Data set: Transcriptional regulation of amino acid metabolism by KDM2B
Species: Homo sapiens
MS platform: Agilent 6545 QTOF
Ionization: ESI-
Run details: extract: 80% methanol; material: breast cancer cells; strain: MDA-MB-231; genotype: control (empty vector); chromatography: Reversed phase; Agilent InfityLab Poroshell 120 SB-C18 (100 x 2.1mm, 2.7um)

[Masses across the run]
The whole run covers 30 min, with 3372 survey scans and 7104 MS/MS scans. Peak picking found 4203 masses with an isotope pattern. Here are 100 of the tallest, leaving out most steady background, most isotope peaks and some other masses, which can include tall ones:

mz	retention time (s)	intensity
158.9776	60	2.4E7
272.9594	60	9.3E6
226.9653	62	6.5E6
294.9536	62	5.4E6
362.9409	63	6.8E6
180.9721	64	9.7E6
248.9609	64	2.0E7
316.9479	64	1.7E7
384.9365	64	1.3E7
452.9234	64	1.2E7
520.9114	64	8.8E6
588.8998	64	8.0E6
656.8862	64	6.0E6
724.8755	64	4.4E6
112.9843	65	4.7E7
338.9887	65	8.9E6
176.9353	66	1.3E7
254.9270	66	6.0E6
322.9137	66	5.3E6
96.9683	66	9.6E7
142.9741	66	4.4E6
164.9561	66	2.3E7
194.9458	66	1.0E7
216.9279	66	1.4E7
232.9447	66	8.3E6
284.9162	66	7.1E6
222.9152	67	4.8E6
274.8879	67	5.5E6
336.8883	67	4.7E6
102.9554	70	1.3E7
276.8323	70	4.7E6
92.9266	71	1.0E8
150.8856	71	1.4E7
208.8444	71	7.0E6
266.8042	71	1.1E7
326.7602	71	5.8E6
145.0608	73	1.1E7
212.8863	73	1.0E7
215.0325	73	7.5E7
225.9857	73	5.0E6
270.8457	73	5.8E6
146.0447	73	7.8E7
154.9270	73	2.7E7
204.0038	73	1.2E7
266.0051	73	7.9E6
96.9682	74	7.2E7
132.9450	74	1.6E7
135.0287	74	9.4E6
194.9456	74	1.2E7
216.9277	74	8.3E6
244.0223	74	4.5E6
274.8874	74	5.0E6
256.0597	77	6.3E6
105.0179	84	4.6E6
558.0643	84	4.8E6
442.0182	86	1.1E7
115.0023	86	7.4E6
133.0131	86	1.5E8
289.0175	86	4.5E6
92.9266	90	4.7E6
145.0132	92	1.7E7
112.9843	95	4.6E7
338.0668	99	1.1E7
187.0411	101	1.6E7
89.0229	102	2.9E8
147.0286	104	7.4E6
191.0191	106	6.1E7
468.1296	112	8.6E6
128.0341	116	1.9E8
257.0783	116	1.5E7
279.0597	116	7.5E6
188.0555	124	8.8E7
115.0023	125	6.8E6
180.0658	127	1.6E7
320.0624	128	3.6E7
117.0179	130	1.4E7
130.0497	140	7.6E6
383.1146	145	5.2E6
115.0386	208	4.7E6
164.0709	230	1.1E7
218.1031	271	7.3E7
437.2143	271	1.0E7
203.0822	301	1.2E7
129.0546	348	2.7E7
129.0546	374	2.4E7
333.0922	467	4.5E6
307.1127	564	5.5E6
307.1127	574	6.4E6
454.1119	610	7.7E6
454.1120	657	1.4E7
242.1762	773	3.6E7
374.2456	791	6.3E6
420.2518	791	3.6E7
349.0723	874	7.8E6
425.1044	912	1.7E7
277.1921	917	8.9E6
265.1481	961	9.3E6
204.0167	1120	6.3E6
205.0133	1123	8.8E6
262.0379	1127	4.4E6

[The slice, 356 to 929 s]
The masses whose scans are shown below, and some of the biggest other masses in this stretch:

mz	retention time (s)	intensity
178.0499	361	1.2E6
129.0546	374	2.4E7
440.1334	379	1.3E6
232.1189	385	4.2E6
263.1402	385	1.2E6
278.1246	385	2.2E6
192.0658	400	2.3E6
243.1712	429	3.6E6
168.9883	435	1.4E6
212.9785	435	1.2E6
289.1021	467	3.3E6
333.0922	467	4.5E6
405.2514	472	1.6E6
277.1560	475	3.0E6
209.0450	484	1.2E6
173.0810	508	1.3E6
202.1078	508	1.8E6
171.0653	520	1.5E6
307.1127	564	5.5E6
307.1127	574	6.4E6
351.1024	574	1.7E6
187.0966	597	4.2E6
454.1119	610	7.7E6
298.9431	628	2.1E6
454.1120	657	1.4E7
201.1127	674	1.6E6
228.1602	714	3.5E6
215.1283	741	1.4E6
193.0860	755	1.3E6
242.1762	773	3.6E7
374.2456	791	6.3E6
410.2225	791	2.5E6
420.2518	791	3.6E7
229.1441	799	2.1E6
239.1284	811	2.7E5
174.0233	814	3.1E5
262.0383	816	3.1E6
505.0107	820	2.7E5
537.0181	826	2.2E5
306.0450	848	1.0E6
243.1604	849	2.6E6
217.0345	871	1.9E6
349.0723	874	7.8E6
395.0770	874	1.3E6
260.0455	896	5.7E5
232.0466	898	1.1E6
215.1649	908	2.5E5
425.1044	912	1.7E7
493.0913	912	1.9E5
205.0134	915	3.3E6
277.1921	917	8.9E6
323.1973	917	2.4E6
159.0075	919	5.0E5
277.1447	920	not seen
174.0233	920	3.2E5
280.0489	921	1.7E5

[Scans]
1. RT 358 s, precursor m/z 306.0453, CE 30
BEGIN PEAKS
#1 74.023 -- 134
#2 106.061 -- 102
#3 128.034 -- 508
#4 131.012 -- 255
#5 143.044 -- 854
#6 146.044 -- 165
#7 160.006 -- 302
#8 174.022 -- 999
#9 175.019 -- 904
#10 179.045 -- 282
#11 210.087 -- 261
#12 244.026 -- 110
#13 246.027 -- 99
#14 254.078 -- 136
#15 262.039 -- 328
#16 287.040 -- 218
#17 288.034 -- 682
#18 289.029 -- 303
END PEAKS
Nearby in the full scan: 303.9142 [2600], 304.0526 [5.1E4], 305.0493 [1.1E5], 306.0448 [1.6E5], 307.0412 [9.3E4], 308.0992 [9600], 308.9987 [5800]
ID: Formula: undetermined. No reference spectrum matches.

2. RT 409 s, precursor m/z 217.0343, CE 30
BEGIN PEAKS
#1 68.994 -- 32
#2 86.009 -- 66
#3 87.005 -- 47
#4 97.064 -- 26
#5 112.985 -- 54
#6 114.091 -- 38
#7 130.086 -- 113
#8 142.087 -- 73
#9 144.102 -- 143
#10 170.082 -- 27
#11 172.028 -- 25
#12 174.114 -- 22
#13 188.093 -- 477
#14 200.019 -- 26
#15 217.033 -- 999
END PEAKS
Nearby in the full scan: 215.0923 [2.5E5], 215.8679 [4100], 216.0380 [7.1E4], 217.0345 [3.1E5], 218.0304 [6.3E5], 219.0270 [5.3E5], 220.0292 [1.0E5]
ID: Formula: undetermined. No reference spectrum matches.

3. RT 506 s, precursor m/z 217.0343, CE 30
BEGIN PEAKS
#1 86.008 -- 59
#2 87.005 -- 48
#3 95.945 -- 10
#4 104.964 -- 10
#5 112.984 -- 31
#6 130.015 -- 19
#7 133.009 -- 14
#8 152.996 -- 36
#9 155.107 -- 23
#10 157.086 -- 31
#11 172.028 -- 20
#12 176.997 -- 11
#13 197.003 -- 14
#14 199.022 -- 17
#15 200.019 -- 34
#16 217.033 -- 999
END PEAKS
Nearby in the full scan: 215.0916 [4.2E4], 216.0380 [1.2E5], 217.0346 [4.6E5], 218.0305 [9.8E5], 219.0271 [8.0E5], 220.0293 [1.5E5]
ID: Losses from the precursor: H2O to 199.022. Formula: undetermined. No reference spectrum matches.

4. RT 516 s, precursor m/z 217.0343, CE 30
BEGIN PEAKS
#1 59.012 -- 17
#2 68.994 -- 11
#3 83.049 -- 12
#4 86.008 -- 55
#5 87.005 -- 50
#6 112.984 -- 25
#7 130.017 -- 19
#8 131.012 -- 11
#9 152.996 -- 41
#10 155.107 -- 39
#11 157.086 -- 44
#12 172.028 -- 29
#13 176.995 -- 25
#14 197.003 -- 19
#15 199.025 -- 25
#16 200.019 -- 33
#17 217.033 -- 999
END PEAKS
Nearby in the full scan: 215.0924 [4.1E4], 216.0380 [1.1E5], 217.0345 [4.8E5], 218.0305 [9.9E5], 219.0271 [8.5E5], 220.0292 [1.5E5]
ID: Formula: undetermined. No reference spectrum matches.

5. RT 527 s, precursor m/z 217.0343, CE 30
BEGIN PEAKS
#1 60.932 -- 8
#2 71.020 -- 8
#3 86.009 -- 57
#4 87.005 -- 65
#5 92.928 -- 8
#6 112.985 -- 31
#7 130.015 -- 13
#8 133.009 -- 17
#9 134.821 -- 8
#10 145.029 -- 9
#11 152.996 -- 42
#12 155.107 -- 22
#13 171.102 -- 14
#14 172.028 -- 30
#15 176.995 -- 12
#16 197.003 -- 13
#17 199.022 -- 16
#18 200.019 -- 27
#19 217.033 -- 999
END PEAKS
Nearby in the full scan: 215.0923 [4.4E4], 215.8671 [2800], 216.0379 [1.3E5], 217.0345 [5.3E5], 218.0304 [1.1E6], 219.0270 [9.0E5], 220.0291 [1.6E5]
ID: Losses from the precursor: H2O to 199.022. Formula: undetermined. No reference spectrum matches.

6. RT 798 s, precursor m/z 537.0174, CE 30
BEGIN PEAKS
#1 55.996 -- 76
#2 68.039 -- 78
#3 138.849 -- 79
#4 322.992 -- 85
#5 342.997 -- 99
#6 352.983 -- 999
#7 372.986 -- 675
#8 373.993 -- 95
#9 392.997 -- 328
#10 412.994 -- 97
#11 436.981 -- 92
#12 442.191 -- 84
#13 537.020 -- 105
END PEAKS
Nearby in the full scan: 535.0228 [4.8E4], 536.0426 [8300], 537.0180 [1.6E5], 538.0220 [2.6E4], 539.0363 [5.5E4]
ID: Ranked ion formulas (unconfirmed): C13H19N2O17P2- 0.21. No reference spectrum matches.

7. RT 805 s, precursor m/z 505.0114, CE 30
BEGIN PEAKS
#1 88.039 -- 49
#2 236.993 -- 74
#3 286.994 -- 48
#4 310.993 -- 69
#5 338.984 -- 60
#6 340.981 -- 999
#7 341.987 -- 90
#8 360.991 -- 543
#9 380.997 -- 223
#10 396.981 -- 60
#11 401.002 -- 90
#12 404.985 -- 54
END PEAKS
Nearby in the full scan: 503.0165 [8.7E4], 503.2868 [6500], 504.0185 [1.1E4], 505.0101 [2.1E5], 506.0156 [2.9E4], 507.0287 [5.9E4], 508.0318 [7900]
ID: Likely inorganic or metal-containing ion. This scan alone may not settle the call. Confidence 0.78.

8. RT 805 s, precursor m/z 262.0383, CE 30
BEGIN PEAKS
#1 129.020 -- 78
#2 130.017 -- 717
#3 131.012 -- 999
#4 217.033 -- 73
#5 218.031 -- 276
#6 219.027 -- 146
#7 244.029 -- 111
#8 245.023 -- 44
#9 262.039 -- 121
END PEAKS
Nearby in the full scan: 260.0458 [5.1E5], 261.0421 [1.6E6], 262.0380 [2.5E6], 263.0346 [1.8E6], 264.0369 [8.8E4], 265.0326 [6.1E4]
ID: Likely metal adduct ion. Confidence 0.60.

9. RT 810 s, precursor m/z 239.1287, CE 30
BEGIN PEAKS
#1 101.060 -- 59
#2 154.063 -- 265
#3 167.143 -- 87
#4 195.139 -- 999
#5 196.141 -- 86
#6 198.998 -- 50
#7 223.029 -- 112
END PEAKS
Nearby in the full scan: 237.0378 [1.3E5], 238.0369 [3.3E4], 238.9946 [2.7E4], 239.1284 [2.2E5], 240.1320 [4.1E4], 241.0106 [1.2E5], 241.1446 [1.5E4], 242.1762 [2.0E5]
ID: The ion is C13H19O4-. This scan alone may not settle the call.

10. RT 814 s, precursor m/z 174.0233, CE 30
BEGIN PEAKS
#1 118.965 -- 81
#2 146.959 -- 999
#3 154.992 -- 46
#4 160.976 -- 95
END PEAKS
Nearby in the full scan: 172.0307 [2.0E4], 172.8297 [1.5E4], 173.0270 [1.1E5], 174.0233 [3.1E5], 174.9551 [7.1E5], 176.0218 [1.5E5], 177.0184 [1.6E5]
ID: Likely inorganic or metal-containing ion. Confidence 0.80.

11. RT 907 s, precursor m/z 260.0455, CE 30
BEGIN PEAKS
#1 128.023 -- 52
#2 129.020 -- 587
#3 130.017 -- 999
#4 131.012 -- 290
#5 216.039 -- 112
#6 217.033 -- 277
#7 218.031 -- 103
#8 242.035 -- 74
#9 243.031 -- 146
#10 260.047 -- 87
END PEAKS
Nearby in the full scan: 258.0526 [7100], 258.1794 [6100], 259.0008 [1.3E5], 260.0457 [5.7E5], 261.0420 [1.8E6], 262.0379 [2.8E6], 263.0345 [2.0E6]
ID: Formula: undetermined. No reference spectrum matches.

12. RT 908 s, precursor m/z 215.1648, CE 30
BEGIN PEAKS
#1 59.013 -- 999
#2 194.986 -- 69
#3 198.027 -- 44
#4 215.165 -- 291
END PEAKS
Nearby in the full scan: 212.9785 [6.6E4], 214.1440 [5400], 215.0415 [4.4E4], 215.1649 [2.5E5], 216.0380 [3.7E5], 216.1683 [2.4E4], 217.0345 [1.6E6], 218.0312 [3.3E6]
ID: Likely 3-hydroxylauric acid, CCCCCCCCCC(O)CC(=O)O or a close isomer (C12H24O3, [M-H]-). Confidence 0.73.
Peak assignments:
59.013 C2H3O2- (C10H20O lost)
215.165 precursor

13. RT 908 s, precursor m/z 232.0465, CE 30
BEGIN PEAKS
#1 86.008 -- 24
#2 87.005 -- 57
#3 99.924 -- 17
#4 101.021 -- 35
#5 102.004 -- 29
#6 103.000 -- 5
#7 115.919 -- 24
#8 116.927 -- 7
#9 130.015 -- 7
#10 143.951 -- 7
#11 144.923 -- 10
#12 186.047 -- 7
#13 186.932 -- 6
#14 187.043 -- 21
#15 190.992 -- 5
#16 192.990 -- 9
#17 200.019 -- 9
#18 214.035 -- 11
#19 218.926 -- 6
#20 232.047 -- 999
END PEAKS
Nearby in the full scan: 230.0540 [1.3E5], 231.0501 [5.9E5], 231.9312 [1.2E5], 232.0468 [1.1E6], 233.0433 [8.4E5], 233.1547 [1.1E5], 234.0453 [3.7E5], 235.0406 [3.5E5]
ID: Losses from the precursor: H2O to 214.035, CH4O to 200.019. Formula: undetermined. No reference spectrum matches.

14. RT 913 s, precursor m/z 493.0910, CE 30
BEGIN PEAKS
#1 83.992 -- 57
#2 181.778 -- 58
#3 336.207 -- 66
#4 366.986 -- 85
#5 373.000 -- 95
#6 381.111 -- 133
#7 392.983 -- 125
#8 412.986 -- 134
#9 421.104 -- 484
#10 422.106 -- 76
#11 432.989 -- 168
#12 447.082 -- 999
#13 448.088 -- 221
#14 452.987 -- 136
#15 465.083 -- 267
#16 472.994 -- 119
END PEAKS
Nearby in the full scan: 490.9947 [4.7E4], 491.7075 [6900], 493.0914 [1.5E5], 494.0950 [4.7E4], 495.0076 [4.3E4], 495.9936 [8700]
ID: Losses from the precursor: CH2O2 to 447.082. Formula: undetermined. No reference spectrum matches.

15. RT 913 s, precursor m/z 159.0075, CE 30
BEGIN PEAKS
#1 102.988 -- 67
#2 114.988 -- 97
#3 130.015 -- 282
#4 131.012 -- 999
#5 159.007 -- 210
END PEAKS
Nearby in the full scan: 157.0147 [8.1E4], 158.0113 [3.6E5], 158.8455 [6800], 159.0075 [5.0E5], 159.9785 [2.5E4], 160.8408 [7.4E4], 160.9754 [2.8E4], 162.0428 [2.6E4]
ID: Ion C9H3O3-, likely [M-H]- of C9H4O3; structure open. Confidence 0.84.

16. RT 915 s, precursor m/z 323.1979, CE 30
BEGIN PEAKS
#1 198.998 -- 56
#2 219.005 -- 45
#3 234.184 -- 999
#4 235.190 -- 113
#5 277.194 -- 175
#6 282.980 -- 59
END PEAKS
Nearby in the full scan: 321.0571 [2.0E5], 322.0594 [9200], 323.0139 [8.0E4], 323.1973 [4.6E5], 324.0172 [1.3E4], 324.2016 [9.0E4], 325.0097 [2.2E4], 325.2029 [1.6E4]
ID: Ion formula probably C17H27N2O4-. Confidence 0.54.
Peak assignments:
234.184 C15H24NO- (C2H3NO3 lost)

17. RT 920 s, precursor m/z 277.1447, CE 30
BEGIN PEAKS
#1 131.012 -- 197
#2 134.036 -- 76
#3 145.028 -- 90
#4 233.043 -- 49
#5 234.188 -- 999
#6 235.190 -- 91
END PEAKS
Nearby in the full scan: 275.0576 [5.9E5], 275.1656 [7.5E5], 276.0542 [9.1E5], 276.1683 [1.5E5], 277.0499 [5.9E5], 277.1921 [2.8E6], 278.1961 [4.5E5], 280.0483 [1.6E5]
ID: Ion C16H21O4-, likely [M-H]- of C16H22O4; structure open. Much of the strong signal is not assigned to this ion.

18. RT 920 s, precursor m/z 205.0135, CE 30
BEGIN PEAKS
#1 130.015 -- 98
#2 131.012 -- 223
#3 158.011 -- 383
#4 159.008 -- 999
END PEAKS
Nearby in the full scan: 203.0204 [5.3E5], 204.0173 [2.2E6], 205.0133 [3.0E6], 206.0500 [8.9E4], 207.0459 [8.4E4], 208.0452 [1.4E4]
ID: Ion formula probably C10H5O5-. Another ion of the same compound would help confirm this. Confidence 0.66.

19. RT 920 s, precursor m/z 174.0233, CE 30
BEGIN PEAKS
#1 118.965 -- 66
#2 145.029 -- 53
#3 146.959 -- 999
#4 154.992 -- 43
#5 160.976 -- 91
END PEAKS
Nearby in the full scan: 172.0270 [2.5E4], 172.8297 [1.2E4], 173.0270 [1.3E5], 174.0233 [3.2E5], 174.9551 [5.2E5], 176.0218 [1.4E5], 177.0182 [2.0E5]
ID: Likely inorganic or metal-containing ion. Confidence 0.80.

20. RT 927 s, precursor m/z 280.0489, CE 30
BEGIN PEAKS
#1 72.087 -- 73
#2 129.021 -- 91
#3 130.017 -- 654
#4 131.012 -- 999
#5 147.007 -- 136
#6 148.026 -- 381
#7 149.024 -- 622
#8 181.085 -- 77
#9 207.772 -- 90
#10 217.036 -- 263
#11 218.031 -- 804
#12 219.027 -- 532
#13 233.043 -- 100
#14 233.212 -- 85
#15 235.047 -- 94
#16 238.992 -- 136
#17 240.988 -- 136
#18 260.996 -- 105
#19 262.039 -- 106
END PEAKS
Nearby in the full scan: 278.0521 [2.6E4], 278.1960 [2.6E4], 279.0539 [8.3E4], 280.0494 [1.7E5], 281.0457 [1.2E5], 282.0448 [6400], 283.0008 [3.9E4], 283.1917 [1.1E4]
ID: Ranked ion formulas (unconfirmed): C11H11N3O4P- 0.15. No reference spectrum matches.

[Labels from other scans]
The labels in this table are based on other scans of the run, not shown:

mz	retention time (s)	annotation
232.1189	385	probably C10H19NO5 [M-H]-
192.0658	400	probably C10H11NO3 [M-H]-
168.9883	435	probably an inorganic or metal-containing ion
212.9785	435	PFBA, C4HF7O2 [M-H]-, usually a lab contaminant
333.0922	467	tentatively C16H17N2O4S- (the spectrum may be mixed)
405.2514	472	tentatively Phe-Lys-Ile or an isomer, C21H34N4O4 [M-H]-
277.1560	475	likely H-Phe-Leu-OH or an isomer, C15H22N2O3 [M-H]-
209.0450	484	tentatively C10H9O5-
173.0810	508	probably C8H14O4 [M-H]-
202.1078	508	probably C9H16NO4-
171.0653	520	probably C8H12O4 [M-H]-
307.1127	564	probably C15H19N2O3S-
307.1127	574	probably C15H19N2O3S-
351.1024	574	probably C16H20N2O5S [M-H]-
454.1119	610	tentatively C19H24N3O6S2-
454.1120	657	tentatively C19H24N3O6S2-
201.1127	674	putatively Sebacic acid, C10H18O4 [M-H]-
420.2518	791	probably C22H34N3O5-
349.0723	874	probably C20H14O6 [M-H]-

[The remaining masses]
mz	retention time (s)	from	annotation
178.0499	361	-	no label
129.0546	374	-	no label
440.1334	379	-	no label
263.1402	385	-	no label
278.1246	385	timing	probably [M+HCOO]- of the molecule that gives 232.1189 (C10H19NO5)
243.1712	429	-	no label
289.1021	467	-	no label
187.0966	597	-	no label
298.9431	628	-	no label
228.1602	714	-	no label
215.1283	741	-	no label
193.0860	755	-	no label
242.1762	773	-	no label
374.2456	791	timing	probably [M-H]- of the molecule that gives 420.2518 (C21H33N3O3)
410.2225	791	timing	probably [M+Cl]- of the molecule that gives 420.2518 (C21H33N3O3)
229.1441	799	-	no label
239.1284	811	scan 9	probably C13H19O4-
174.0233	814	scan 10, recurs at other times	probably an inorganic or metal-containing ion (perhaps background, or a peak's tail)
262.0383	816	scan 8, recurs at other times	probably a metal adduct ion (perhaps background, or a peak's tail)
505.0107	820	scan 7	probably an inorganic or metal-containing ion
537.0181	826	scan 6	no label
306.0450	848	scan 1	no label
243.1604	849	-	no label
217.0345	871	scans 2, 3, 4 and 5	no label
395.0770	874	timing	probably [M+HCOO]- of the molecule that gives 349.0723 (C20H14O6)
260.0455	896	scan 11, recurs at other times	no label (perhaps background, or a peak's tail)
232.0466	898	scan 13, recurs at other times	no label (perhaps background, or a peak's tail)
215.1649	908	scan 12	likely 3-hydroxylauric acid or an isomer, C12H24O3 [M-H]-
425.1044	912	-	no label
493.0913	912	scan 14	no label
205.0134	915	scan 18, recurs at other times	tentatively C10H5O5- (perhaps background, or a peak's tail)
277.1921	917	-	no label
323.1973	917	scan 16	tentatively C17H27N2O4-
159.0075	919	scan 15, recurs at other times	probably C9H4O3 [M-H]- (perhaps background, or a peak's tail)
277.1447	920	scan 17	probably C16H22O4 [M-H]- (the spectrum may be mixed) (not in the survey scan, so doubtful)
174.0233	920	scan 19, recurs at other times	probably an inorganic or metal-containing ion (perhaps background, or a peak's tail)
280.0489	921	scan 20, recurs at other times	no label (perhaps background, or a peak's tail)

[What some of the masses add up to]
- At 385 s, 2 masses probably come from one molecule, C10H19NO5: 232.1189 [M-H]- and 278.1246 [M+HCOO]-.
- At 791 s, 3 masses probably come from one molecule, C21H33N3O3: 420.2518 [M+HCOO]-, 374.2456 [M-H]- and 410.2225 [M+Cl]-.
- At 874 s, 2 masses probably come from one molecule, C20H14O6: 349.0723 [M-H]- and 395.0770 [M+HCOO]-.